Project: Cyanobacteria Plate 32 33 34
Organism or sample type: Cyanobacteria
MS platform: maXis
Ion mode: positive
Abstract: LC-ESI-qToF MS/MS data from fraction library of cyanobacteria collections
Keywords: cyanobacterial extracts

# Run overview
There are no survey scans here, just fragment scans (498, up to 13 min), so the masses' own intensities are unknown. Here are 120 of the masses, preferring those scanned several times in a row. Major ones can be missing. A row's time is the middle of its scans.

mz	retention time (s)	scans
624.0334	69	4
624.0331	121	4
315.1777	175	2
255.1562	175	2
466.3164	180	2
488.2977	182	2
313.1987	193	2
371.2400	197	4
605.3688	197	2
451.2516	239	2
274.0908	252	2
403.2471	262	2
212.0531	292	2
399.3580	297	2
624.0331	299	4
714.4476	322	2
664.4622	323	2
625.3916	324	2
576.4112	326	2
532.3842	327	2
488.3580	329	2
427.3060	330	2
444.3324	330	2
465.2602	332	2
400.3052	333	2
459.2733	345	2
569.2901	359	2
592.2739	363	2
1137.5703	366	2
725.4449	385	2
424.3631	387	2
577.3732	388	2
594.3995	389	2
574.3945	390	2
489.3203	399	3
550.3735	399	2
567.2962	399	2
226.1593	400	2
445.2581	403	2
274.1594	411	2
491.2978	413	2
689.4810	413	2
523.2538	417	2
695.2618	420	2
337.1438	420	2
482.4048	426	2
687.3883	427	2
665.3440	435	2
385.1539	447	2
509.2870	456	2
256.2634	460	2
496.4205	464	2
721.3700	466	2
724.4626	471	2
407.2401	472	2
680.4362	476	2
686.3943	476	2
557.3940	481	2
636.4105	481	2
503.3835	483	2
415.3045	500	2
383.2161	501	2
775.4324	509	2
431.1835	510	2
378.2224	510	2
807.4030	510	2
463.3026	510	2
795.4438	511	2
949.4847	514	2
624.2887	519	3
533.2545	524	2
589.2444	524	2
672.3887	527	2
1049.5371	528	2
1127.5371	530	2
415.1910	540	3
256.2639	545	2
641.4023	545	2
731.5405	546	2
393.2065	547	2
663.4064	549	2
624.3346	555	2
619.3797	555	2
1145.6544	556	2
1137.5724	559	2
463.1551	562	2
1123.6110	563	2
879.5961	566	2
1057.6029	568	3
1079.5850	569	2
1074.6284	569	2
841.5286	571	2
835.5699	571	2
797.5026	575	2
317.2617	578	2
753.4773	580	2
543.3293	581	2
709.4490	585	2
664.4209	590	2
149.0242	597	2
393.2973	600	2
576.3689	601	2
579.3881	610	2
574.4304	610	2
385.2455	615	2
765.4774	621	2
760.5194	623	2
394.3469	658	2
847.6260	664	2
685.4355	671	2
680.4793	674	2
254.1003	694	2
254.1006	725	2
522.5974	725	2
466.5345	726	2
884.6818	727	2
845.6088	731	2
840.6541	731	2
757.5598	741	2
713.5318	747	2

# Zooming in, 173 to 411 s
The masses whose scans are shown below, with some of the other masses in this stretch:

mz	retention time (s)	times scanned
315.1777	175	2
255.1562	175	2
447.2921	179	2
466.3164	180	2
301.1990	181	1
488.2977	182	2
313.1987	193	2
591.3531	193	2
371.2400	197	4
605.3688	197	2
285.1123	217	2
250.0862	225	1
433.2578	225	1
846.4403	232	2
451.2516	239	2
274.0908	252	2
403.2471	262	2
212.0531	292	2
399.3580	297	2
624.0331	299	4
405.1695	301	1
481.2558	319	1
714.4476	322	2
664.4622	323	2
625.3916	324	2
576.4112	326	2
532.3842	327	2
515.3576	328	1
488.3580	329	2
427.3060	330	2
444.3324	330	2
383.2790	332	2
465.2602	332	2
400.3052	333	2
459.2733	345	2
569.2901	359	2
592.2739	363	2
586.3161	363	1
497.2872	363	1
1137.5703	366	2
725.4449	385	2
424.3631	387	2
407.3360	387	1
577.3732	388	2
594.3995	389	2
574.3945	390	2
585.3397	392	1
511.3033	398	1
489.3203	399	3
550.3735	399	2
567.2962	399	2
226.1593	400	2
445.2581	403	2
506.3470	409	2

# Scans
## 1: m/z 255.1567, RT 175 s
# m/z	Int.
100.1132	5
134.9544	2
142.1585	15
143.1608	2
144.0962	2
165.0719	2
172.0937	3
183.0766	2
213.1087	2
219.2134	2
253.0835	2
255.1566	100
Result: Mass differences fit C3H6 to 213.1087. Formula: undetermined. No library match.

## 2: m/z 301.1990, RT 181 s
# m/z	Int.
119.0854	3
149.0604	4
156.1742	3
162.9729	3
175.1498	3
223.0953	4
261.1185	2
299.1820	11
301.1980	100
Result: Small ions: 156.1742 C10H22N+, 119.0854 C9H11+. Formula: undetermined. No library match.

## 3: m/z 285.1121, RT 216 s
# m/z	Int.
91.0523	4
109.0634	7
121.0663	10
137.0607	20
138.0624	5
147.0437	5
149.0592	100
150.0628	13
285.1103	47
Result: The ion is C17H17O4+. Estimated probability 1.00.

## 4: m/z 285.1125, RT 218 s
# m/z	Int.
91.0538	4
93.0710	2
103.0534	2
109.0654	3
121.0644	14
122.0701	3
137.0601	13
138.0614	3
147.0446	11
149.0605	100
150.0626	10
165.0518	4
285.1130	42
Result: The ion is C17H17O4+. Estimated probability 1.00.

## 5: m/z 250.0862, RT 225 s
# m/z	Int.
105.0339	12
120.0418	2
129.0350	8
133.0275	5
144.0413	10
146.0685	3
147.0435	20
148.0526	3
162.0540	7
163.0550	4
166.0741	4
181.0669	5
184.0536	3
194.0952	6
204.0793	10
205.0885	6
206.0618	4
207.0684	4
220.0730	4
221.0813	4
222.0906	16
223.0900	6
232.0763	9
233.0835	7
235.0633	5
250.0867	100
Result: Likely formula C16H11NO2 ([M+H]+, ion C16H12NO2+). Estimated probability 0.92.
Candidates for C16H11NO2 [M+H]+, with the chance of each:
2-Anilino-1,4-naphthoquinone, O=C1C=C(Nc2ccccc2)C(=O)c2ccccc21, p=0.26
something else, p=0.74

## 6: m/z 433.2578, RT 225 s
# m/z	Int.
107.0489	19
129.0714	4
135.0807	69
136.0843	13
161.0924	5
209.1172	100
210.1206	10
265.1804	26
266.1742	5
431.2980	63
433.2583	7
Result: Likely formula C25H36O6 ([M+H]+, ion C25H37O6+). Estimated probability 0.97. Likely class: Benzene and substituted derivatives.
Candidates for C25H36O6 [M+H]+, with the chance of each:
CCCCOCC(O)COc1ccc(C(C)(C)c2ccc(OCC(O)CO)cc2)cc1, p=0.51
CC(C)COCC(O)COc1ccc(C(C)(C)c2ccc(OCC(O)CO)cc2)cc1 (in silico), p=0.03
something else, p=0.46

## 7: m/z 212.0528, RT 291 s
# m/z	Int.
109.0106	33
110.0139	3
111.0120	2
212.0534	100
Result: The ion is C13H10NS+. Estimated probability 0.91.

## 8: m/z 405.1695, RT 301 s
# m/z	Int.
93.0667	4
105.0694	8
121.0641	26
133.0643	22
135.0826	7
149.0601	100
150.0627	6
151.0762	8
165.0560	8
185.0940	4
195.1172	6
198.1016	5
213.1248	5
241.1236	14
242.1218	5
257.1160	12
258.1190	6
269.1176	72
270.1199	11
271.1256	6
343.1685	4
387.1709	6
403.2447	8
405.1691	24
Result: Small ions: 151.0762 C9H11O2+, 105.0694 C8H9+. Formula: undetermined. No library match.

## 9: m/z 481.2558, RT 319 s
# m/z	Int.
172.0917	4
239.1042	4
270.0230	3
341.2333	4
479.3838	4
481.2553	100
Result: The ion is C27H38NaO6+. This ion alone may not settle the call.

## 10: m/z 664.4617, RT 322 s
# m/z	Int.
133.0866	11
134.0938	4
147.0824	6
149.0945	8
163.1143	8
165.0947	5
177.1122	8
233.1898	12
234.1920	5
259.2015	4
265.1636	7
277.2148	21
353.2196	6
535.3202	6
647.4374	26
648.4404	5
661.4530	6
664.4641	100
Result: Assigned product ions: 647.4374 C34H63O11+, 277.2148 C18H29O2+. The ion is C34H66NO11+. Estimated probability 0.99. Likely class: Benzene and substituted derivatives.

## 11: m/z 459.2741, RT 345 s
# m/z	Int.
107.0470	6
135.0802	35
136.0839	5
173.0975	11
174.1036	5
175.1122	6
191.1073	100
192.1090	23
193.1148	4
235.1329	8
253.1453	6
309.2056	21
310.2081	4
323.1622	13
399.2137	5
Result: Fragment formulas: 309.2056 C18H29O4+, 235.1329 C14H19O3+, 191.1073 C12H15O2+, 135.0802 C9H11O+. Likely formula C27H38O6 ([M+H]+, ion C27H39O6+). Estimated probability 0.98. Likely class: Benzene and substituted derivatives.
Candidates for C27H38O6 [M+H]+, with the chance of each:
CCCCOCCOCC(O)COc1ccc(C(C)(C)c2ccc(OCC3CO3)cc2)cc1, p=0.62
something else, p=0.38

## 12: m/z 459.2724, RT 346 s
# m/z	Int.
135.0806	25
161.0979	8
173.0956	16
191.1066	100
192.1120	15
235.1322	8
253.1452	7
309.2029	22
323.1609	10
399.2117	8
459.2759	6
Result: Likely formula C27H38O6 ([M+H]+, ion C27H39O6+). Estimated probability 0.98. Likely class: Benzene and substituted derivatives.
Candidates for C27H38O6 [M+H]+, with the chance of each:
CCCCOCCOCC(O)COc1ccc(C(C)(C)c2ccc(OCC3CO3)cc2)cc1, p=0.62
something else, p=0.38

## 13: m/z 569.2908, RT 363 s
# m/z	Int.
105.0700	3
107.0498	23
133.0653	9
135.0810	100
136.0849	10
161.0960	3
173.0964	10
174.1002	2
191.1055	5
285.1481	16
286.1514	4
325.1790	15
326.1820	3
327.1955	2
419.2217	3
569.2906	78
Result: Tentatively CC(C)(c1ccc(O)cc1)c1ccc(OCC(O)COc2ccc(C(C)(C)c3ccc(OCC4CO4)cc3)cc2)cc1 or a related isomer (C36H40O6, [M+H]+). Estimated probability 0.51.

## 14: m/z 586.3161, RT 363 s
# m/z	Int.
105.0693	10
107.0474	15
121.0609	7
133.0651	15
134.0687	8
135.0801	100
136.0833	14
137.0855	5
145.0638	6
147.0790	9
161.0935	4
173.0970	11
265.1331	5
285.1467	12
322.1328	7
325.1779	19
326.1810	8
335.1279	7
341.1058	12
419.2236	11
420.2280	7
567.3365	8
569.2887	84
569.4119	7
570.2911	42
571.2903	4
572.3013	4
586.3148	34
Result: Appears at about the same time as scan 13, and the two masses fit one molecule, C36H40O6, as [M+H]+ there and [M+NH4]+ here. That would make the ion C36H44NO6+.
Candidates for C36H40O6 [M+NH4]+, with the chance of each:
CC(C)(c1ccc(O)cc1)c1ccc(OCC(O)COc2ccc(C(C)(C)c3ccc(OCC4CO4)cc3)cc2)cc1, p=0.34
CC1(C)c2ccc(cc2)OCC(O)COc2ccc(cc2)C(C)(C)c2ccc(cc2)OCC(O)COc2ccc1cc2, p=0.24
something else, p=0.42

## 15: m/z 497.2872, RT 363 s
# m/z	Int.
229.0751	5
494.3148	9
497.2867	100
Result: The ion is C28H42NaO6+. This ion alone may not settle the call.

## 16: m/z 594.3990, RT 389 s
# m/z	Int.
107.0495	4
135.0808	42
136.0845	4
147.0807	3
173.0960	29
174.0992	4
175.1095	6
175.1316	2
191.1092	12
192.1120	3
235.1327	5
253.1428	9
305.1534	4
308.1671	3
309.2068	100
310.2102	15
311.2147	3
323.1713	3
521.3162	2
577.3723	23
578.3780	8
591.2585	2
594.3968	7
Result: Assigned ions: 309.2068 C18H29O4+, 173.0960 C12H13O+, 135.0808 C9H11O+. Likely formula C33H52O8 ([M+NH4]+, ion C33H56NO8+). Estimated probability 0.96. Likely class: Benzene and substituted derivatives.
Candidates for C33H52O8 [M+NH4]+, with the chance of each:
CCCCOCCOCC(O)COc1ccc(C(C)(C)c2ccc(OCC(O)COCCOCCCC)cc2)cc1 (in silico), p=0.21
something else, p=0.79

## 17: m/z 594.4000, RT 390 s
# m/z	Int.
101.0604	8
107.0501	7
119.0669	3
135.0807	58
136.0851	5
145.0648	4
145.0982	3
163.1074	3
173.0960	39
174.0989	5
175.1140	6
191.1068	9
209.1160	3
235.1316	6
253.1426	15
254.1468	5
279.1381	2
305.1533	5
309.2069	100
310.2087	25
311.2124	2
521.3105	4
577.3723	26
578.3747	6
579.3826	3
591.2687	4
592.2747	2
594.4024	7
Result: Fragments: 577.3723 C33H53O8+, 309.2069 C18H29O4+, 173.0960 C12H13O+, 135.0807 C9H11O+. Likely formula C33H52O8 ([M+NH4]+, ion C33H56NO8+). Estimated probability 0.97.
Candidates for C33H52O8 [M+NH4]+, with the chance of each:
CCCCOCCOCC(O)COc1ccc(C(C)(C)c2ccc(OCC(O)COCCOCCCC)cc2)cc1 (in silico), p=0.21
something else, p=0.79

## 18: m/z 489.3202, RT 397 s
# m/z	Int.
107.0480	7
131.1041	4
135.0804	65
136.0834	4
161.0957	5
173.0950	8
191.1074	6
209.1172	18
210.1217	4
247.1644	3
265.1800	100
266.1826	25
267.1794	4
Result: The ion is C29H45O6+. Estimated probability 0.99. Likely class: Benzene and substituted derivatives.

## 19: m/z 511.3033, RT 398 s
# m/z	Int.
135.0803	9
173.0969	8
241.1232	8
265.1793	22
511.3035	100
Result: Likely formula C29H44O6 ([M+Na]+, ion C29H44NaO6+). Estimated probability 0.92. Likely class: Benzene and substituted derivatives. This ion alone may not settle the call.

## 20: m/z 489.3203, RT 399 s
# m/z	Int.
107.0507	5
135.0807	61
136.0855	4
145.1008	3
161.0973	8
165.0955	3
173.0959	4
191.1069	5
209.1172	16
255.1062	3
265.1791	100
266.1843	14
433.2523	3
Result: Appears at about the same time as scan 19, and together they fit one molecule, C29H44O6, as [M+Na]+ there and [M+H]+ here. That would make the ion C29H45O6+.

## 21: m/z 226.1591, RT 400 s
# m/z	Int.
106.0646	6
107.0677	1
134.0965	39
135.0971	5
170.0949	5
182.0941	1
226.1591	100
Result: The ion is C16H20N+. Estimated probability 0.99. Likely class: Benzene and substituted derivatives.

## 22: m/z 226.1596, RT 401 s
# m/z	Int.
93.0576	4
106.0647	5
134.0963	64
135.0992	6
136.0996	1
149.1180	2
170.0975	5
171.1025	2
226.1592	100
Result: Fragments: 134.0963 C9H12N+, 106.0647 C7H8N+. The ion is C16H20N+. Estimated probability 1.00. Likely class: Benzene and substituted derivatives.

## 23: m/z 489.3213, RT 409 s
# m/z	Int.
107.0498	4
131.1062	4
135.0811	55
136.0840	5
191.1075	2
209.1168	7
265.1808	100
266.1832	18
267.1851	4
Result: Elutes with scan 19, and together they fit one molecule, C29H44O6, as [M+Na]+ there and [M+H]+ here. The ion is then C29H45O6+.

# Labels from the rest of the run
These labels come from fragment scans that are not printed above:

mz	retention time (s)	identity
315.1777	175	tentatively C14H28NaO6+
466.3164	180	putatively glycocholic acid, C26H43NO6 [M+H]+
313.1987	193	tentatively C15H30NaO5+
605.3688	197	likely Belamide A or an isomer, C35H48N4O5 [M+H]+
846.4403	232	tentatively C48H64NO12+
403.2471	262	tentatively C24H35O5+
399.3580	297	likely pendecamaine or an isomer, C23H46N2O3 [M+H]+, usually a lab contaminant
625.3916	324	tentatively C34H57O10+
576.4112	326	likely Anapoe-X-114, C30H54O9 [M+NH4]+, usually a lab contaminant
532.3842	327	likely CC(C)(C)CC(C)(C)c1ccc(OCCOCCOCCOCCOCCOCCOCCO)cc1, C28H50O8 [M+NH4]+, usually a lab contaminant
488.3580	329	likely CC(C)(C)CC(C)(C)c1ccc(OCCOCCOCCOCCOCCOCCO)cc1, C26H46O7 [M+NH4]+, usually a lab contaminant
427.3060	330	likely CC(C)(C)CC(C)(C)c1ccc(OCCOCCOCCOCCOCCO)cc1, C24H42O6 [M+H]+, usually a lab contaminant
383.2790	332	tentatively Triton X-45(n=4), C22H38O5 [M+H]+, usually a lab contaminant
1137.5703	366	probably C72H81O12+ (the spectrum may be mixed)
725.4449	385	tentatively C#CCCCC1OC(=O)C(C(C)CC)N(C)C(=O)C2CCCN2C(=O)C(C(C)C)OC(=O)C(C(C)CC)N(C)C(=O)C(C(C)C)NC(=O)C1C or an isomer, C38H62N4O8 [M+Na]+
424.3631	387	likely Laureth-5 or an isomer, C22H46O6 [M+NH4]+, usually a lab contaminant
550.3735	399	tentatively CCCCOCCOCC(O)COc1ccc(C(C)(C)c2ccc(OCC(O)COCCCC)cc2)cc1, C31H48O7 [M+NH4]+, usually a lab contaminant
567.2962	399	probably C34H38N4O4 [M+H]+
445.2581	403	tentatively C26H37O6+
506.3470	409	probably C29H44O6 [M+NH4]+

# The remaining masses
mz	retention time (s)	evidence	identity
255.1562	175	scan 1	unknown
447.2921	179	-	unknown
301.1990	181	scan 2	unknown
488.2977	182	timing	probably [M+Na]+ of the molecule that gives 466.3164 (putatively glycocholic acid)
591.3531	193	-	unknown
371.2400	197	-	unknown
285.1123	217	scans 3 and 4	C17H17O4+
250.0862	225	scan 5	probably C16H11NO2 [M+H]+
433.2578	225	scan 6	probably C25H36O6 [M+H]+
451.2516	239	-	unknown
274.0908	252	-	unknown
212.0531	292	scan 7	C13H10NS+
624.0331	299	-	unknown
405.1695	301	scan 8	unknown
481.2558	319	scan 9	probably C27H38NaO6+
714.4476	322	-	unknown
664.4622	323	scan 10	C34H66NO11+
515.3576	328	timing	probably [M+H]+ of the molecule that gives 532.3842 (C28H50O8), usually a lab contaminant
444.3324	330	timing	probably [M+NH4]+ of the molecule that gives 427.3060 (likely CC(C)(C)CC(C)(C)c1ccc(OCCOCCOCCOCCOCCO)cc1), usually a lab contaminant
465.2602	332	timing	probably [M+K]+ of the molecule that gives 427.3060 (likely CC(C)(C)CC(C)(C)c1ccc(OCCOCCOCCOCCOCCO)cc1), usually a lab contaminant
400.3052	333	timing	probably [M+NH4]+ of the molecule that gives 383.2790 (tentatively Triton X-45(n=4)), usually a lab contaminant
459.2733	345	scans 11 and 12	probably C27H38O6 [M+H]+
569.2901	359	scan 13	tentatively CC(C)(c1ccc(O)cc1)c1ccc(OCC(O)COc2ccc(C(C)(C)c3ccc(OCC4CO4)cc3)cc2)cc1 or an isomer, C36H40O6 [M+H]+, usually a lab contaminant
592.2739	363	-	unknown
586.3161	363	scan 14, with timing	probably [M+NH4]+ of the molecule that gives 569.2901 (C36H40O6), usually a lab contaminant
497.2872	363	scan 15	probably C28H42NaO6+
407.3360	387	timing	probably [M+H]+ of the molecule that gives 424.3631 (likely Laureth-5 or an isomer), usually a lab contaminant
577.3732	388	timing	probably [M+H]+ of the molecule that gives 594.3995 (C33H52O8)
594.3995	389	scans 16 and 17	probably C33H52O8 [M+NH4]+
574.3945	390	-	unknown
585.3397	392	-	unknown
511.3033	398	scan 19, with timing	probably [M+Na]+ of the molecule that gives 489.3203 (C29H44O6)
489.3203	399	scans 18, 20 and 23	probably C29H44O6 [M+H]+
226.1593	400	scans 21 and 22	C16H20N+

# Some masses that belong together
- At 180 s, 2 masses probably come from one molecule, putatively glycocholic acid (C26H43NO6): 466.3164 [M+H]+ and 488.2977 [M+Na]+.
- At 327 s, 2 masses probably come from one molecule, likely CC(C)(C)CC(C)(C)c1ccc(OCCOCCOCCOCCOCCOCCOCCO)cc1 (C28H50O8), usually a lab contaminant: 532.3842 [M+NH4]+ and 515.3576 [M+H]+.
- At 330 s, 3 masses probably come from one molecule, likely CC(C)(C)CC(C)(C)c1ccc(OCCOCCOCCOCCOCCO)cc1 (C24H42O6), usually a lab contaminant: 427.3060 [M+H]+, 444.3324 [M+NH4]+ and 465.2602 [M+K]+.
- At 332 s, 2 masses probably come from one molecule, tentatively Triton X-45(n=4) (C22H38O5), usually a lab contaminant: 383.2790 [M+H]+ and 400.3052 [M+NH4]+.
- At 359 s, 2 masses probably come from one molecule, tentatively CC(C)(c1ccc(O)cc1)c1ccc(OCC(O)COc2ccc(C(C)(C)c3ccc(OCC4CO4)cc3)cc2)cc1 or an isomer (C36H40O6), usually a lab contaminant: 569.2901 [M+H]+ and 586.3161 [M+NH4]+.
- At 387 s, 2 masses probably come from one molecule, likely Laureth-5 or an isomer (C22H46O6), usually a lab contaminant: 424.3631 [M+NH4]+ and 407.3360 [M+H]+.
- At 389 s, 2 masses probably come from one molecule, C33H52O8: 594.3995 [M+NH4]+ and 577.3732 [M+H]+.
- At 399 s, 2 masses probably come from one molecule, C29H44O6: 489.3203 [M+H]+ and 511.3033 [M+Na]+.